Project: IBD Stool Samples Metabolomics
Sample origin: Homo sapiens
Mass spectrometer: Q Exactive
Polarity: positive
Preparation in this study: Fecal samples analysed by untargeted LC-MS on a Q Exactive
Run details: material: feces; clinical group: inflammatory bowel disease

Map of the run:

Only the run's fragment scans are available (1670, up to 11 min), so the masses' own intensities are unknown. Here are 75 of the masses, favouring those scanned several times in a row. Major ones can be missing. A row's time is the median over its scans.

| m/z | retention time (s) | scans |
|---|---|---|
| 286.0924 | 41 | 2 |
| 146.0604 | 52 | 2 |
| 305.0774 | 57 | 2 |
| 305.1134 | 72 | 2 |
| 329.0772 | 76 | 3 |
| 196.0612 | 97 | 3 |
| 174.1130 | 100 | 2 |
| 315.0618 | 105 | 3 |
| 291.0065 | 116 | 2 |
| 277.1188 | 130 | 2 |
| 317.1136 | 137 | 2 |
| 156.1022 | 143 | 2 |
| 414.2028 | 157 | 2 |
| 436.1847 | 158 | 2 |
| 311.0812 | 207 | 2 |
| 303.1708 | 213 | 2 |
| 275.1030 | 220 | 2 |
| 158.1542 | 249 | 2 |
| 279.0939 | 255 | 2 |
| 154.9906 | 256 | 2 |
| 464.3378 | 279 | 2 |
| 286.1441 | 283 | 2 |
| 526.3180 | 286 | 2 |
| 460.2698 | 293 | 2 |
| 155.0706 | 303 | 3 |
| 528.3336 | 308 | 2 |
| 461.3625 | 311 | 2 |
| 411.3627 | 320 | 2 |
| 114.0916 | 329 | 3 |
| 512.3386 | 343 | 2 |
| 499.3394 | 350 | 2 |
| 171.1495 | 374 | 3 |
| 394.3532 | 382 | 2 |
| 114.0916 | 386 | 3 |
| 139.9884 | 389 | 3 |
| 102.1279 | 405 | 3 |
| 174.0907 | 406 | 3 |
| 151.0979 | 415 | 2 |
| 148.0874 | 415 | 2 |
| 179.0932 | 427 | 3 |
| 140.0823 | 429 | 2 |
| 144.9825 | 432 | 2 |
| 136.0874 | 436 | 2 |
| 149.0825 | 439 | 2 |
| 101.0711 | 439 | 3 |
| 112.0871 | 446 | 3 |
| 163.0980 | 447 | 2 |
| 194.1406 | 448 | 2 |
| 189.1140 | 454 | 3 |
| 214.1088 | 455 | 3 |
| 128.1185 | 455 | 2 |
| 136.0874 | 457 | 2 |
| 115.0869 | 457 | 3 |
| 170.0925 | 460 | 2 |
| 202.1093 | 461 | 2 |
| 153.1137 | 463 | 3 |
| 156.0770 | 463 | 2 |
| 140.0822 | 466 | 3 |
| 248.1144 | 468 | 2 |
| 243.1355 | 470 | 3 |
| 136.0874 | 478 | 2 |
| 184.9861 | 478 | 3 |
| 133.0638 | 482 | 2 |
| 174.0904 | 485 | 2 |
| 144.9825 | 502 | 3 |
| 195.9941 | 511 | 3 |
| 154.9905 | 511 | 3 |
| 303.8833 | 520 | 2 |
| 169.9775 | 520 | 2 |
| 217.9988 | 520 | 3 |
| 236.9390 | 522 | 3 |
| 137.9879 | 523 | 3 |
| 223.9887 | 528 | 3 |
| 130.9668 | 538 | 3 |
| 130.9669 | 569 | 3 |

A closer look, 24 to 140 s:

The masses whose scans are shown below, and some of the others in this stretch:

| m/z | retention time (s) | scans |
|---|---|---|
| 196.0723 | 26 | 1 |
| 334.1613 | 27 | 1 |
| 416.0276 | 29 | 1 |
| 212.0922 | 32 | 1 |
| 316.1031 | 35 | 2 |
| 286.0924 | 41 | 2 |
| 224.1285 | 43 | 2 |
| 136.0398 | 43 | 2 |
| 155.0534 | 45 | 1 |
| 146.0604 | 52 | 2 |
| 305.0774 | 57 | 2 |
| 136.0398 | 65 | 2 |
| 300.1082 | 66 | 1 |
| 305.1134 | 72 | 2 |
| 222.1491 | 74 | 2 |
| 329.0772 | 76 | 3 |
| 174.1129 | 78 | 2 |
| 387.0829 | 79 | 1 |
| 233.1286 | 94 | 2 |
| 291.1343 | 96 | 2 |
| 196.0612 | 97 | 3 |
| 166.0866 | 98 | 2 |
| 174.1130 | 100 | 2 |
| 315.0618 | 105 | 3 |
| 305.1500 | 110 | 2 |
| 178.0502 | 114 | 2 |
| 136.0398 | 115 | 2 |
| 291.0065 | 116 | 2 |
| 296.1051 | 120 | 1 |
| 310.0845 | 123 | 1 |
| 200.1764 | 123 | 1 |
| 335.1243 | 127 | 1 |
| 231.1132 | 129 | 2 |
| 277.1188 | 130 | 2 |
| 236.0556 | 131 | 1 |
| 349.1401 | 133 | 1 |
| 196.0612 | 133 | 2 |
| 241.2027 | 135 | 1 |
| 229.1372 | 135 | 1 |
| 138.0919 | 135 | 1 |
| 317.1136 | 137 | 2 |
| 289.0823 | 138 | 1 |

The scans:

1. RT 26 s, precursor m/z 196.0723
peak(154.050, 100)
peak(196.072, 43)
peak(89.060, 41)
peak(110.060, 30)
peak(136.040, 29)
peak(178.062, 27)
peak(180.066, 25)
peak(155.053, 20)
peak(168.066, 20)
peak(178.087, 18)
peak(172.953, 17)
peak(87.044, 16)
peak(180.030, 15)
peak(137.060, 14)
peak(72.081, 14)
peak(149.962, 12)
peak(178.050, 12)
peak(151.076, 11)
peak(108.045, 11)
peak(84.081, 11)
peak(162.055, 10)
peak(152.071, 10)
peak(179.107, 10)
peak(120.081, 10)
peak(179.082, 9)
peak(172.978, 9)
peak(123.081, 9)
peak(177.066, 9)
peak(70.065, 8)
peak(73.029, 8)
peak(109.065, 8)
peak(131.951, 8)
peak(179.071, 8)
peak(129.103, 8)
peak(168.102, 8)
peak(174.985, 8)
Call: Best ion formula, uncertain: C8H10N3O3+. This scan alone may not settle the call.

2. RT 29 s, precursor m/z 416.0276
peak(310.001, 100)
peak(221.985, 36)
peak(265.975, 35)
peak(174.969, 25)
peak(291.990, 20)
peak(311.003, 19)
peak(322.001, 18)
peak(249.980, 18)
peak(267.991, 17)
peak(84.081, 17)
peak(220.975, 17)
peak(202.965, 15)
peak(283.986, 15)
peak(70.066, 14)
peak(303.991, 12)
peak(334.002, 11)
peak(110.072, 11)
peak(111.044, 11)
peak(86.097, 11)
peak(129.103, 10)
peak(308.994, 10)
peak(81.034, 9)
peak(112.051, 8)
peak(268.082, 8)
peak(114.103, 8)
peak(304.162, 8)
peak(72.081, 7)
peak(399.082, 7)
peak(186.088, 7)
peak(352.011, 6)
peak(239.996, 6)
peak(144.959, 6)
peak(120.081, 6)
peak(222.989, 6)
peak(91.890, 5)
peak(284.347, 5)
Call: Neutral losses: C5H8O4 to 283.986. Fragments with one fitting formula: 129.103 C6H13N2O+, 120.081 C8H10N+, 114.103 C5H12N3+, 112.051 C4H6N3O+, 111.044 C6H7O2+, 110.072 C5H8N3+, 86.097 C5H12N+, 84.081 C5H10N+, 81.034 C5H5O+, 72.081 C4H10N+, 70.066 C4H8N+. Ranked ion formulas (unconfirmed): C9H15N5O10PS+, score 0.11. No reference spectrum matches.

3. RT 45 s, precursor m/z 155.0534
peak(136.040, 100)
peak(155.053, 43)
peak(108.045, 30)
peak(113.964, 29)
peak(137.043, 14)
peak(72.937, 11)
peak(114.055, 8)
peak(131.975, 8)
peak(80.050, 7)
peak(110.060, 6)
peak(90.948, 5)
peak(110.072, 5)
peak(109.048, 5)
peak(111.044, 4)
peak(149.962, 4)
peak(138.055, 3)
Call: Ion C7H8NO3+, likely [M+H]+ of C7H7NO3; structure open. What was isolated is the M+1 isotope of that ion. Estimated probability 0.90.

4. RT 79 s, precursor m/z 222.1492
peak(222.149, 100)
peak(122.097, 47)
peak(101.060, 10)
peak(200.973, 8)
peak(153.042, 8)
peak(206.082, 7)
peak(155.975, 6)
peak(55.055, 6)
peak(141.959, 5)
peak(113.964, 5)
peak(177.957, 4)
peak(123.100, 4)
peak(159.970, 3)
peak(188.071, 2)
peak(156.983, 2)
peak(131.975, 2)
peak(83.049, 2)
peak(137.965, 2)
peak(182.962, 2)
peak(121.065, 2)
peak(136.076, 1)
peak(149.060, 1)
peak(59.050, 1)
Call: Composition C13H20NO2+; not identified further. Estimated probability 0.98.
Annotated peaks:
- m/z 55.055 C4H7+
- m/z 83.049 C5H7O+
- m/z 101.060 C5H9O2+
- m/z 122.097 C8H12N+
- m/z 222.149 C13H20NO2+ (precursor)

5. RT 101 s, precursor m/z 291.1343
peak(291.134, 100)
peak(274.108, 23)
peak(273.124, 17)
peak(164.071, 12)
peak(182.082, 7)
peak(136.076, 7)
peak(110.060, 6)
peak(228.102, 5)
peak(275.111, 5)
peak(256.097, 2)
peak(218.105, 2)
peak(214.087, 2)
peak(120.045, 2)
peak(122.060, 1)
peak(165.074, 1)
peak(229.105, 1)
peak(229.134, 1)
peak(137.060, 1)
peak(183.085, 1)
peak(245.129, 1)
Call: Composition C15H19N2O4+; not identified further. Estimated probability 0.99.
Annotated peaks:
- m/z 110.060 C6H8NO+
- m/z 120.045 C7H6NO+
- m/z 122.060 C7H8NO+
- m/z 136.076 C8H10NO+
- m/z 137.060 C8H9O2+
- m/z 164.071 C9H10NO2+
- m/z 182.082 C9H12NO3+
- m/z 214.087 C13H12NO2+
- m/z 228.102 C14H14NO2+
- m/z 229.134 C14H17N2O+
- m/z 256.097 C15H14NO3+
- m/z 273.124 C15H17N2O3+
- m/z 274.108 C15H16NO4+
- m/z 291.134 C15H19N2O4+ (precursor)

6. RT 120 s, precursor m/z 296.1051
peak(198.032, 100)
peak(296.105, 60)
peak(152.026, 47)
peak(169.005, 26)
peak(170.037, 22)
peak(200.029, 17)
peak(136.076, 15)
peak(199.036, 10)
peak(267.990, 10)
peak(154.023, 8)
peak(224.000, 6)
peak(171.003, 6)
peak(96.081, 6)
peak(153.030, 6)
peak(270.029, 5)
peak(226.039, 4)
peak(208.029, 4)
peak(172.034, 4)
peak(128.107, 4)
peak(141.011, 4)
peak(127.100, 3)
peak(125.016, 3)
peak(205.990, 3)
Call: Ion C15H19ClNO3+, likely [M+H]+ of C15H18ClNO3; structure open. Estimated probability 0.93. Class: Carboxylic acids and derivatives.
Annotated peaks:
- m/z 96.081 C6H10N+
- m/z 136.076 C8H10NO+
- m/z 152.026 C8H7ClN+
- m/z 169.005 C8H6ClO2+
- m/z 170.037 C8H9ClNO+
- m/z 198.032 C9H9ClNO2+
- m/z 296.105 C15H19ClNO3+ (precursor)

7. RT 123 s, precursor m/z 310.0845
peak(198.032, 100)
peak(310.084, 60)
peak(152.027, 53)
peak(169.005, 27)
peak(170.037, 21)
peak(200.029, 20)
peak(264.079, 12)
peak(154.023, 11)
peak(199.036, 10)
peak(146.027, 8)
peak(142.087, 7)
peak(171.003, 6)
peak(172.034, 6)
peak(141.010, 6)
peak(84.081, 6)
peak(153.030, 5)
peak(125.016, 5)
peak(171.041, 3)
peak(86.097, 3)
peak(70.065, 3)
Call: Ion C15H17ClNO4+, likely [M+H]+ of C15H16ClNO4; structure open. Estimated probability 0.95.
Annotated peaks:
- m/z 84.081 C5H10N+
- m/z 125.016 C7H6Cl+
- m/z 141.010 C7H6ClO+
- m/z 142.087 C7H12NO2+
- m/z 152.027 C8H7ClN+
- m/z 169.005 C8H6ClO2+
- m/z 170.037 C8H9ClNO+
- m/z 198.032 C9H9ClNO2+
- m/z 264.079 C14H15ClNO2+
- m/z 310.084 C15H17ClNO4+ (precursor)
Structure candidates for C15H16ClNO4 [M+H]+, most likely first:
- O=C(O)CC1=CCCN(C(C(=O)O)c2ccccc2Cl)C1 (in silico): 0.12
- O=C(O)CC1=CCN(C(C(=O)O)c2ccccc2Cl)CC1 (in silico): 0.03
- something else: 0.85

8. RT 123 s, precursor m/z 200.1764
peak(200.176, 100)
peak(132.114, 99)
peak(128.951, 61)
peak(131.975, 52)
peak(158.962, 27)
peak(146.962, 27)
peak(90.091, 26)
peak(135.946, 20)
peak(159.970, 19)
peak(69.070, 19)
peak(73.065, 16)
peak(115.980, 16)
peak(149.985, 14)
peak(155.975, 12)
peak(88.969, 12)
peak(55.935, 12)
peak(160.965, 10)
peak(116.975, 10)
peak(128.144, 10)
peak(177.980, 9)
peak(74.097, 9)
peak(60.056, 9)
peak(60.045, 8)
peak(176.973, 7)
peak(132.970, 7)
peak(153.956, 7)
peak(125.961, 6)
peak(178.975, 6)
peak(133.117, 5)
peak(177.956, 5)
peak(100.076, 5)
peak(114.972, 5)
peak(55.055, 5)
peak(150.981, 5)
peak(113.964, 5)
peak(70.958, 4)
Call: Best ion formula, uncertain: C10H22N3O+. Some main peaks are unassigned, so the spectrum may be mixed.

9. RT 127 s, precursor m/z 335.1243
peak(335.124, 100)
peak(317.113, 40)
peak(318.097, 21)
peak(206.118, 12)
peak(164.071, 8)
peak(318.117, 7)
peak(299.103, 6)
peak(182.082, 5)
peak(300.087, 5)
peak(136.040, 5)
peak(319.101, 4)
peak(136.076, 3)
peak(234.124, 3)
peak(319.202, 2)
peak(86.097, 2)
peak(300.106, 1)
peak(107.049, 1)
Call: Composition C16H19N2O6+; not identified further. Estimated probability 0.97.
Annotated peaks:
- m/z 136.040 C7H6NO2+
- m/z 136.076 C8H10NO+
- m/z 164.071 C9H10NO2+
- m/z 182.082 C9H12NO3+
- m/z 206.118 C12H16NO2+
- m/z 299.103 C16H15N2O4+
- m/z 300.087 C16H14NO5+
- m/z 317.113 C16H17N2O5+
- m/z 318.097 C16H16NO6+
- m/z 335.124 C16H19N2O6+ (precursor)

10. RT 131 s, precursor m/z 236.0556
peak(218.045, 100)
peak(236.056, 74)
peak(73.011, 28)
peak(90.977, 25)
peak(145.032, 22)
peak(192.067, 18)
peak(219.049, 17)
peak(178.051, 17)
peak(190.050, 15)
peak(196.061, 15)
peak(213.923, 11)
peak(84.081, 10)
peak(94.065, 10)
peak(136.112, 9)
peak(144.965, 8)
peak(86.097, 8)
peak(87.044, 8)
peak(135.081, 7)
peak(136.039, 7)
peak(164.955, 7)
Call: Composition C11H10NO5+; not identified further. Estimated probability 0.97.
Annotated peaks:
- m/z 136.039 C7H6NO2+
- m/z 178.051 C9H8NO3+
- m/z 190.050 C10H8NO3+
- m/z 192.067 C10H10NO3+
- m/z 218.045 C11H8NO4+
- m/z 236.056 C11H10NO5+ (precursor)

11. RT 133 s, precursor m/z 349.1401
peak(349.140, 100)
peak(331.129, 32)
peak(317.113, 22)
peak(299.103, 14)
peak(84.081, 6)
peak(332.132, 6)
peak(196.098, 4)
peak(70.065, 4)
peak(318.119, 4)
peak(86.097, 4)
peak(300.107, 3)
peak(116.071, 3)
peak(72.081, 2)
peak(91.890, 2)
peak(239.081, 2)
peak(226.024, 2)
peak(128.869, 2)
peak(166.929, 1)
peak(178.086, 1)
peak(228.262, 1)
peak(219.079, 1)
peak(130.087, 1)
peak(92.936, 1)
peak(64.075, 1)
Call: Ion C17H21N2O6+, likely [M+H]+ of C17H20N2O6; structure open. Estimated probability 0.85.
Annotated peaks:
- m/z 70.065 C4H8N+
- m/z 72.081 C4H10N+
- m/z 84.081 C5H10N+
- m/z 86.097 C5H12N+
- m/z 116.071 C5H10NO2+
- m/z 178.086 C10H12NO2+
- m/z 196.098 C10H14NO3+
- m/z 299.103 C16H15N2O4+
- m/z 317.113 C16H17N2O5+
- m/z 331.129 C17H19N2O5+
- m/z 349.140 C17H21N2O6+ (precursor)

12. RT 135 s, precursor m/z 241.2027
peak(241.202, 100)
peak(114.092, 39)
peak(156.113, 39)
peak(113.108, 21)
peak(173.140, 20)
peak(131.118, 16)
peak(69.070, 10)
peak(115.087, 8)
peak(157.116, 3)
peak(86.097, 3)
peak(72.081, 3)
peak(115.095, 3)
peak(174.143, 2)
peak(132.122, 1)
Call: Ion C12H25N4O+, likely [M+H]+ of C12H24N4O; structure open. Estimated probability 0.98. Class: Carboxylic acids and derivatives.
Annotated peaks:
- m/z 69.070 C5H9+
- m/z 72.081 C4H10N+
- m/z 86.097 C5H12N+
- m/z 113.108 C6H13N2+
- m/z 114.092 C6H12NO+
- m/z 115.087 C5H11N2O+
- m/z 131.118 C6H15N2O+
- m/z 156.113 C7H14N3O+
- m/z 173.140 C7H17N4O+
- m/z 241.202 C12H25N4O+ (precursor)
Structure candidates for C12H24N4O [M+H]+, most likely first:
- CC(=O)NCCCCNC(N)=NCC=C(C)C: 0.29
- CC(=O)NCCCCN(CC=C(C)C)C(=N)N: 0.24
- something else: 0.47

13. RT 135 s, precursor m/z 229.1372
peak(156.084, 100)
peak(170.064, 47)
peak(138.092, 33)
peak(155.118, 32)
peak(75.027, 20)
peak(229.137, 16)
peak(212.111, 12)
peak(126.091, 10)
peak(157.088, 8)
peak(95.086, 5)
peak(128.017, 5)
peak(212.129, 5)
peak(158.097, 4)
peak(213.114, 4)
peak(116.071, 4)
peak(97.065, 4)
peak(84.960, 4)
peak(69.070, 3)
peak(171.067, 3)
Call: Best ion formula, uncertain: C11H21N2OS+. Estimated probability 0.79.
Annotated peaks:
- m/z 75.027 C3H7S+
- m/z 95.086 C7H11+
- m/z 126.091 C7H12NO+
- m/z 128.017 C5H6NOS+
- m/z 138.092 C8H12NO+
- m/z 155.118 C8H15N2O+
- m/z 156.084 C8H14NS+
- m/z 170.064 C8H12NOS+
- m/z 212.111 C11H18NOS+
- m/z 229.137 C11H21N2OS+ (precursor)

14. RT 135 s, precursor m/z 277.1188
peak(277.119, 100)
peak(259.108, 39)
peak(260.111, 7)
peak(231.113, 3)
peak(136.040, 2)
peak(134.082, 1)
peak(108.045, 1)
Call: Ion C14H17N2O4+, likely [M+H]+ of C14H16N2O4; structure open. Estimated probability 0.94.
Annotated peaks:
- m/z 231.113 C13H15N2O2+
- m/z 259.108 C14H15N2O3+
- m/z 277.119 C14H17N2O4+ (precursor)

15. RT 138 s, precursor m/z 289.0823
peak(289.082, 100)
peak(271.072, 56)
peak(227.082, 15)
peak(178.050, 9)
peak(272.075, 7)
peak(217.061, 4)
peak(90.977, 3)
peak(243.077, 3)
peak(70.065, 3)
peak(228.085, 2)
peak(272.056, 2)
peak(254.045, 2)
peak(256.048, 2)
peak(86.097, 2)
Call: Ion C14H13N2O5+, likely [M+H]+ of C14H12N2O5; structure open. Estimated probability 0.82.
Annotated peaks:
- m/z 70.065 C4H8N+
- m/z 178.050 C9H8NO3+
- m/z 217.061 C11H9N2O3+
- m/z 227.082 C13H11N2O2+
- m/z 243.077 C13H11N2O3+
- m/z 271.072 C14H11N2O4+
- m/z 289.082 C14H13N2O5+ (precursor)

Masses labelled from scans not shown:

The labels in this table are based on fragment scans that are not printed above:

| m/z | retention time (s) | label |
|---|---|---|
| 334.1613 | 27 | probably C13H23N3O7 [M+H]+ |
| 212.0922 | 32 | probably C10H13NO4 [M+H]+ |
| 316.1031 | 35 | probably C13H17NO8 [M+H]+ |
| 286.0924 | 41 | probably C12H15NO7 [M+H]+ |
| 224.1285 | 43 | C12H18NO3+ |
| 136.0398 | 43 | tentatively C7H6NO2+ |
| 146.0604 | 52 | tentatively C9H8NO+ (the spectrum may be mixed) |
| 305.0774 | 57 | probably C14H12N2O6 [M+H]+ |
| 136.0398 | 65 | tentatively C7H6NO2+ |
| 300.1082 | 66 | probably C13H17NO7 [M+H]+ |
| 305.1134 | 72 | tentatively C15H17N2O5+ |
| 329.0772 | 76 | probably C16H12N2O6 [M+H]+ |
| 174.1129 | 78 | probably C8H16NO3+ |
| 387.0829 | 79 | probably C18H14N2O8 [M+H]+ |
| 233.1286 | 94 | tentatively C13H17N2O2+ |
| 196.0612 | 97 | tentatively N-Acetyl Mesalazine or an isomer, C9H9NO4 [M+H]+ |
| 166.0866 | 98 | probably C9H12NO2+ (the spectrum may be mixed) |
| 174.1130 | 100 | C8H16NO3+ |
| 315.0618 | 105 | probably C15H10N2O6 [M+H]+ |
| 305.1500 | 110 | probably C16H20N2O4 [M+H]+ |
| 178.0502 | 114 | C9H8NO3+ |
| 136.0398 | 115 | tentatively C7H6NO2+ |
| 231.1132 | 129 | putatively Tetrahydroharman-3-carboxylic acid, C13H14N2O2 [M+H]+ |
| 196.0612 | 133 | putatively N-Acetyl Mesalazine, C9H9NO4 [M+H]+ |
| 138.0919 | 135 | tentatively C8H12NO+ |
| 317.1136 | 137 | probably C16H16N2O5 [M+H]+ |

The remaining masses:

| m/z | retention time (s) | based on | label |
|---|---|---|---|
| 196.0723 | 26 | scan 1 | tentatively C8H10N3O3+ |
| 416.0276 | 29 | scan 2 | no label |
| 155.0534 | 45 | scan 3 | perhaps an isotope peak of C7H8NO3+ |
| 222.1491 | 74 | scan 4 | C13H20NO2+ |
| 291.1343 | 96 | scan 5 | C15H19N2O4+ |
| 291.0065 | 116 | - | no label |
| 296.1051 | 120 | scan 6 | probably C15H18ClNO3 [M+H]+ |
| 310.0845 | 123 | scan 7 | probably C15H16ClNO4 [M+H]+ |
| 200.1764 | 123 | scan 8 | tentatively C10H22N3O+ (the spectrum may be mixed) |
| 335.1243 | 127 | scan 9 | C16H19N2O6+ |
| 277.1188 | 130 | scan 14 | probably C14H16N2O4 [M+H]+ |
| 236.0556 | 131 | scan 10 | C11H10NO5+ |
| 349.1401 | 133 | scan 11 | probably C17H20N2O6 [M+H]+ |
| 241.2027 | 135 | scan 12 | probably C12H24N4O [M+H]+ |
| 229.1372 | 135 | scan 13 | tentatively C11H21N2OS+ |
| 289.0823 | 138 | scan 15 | probably C14H12N2O5 [M+H]+ |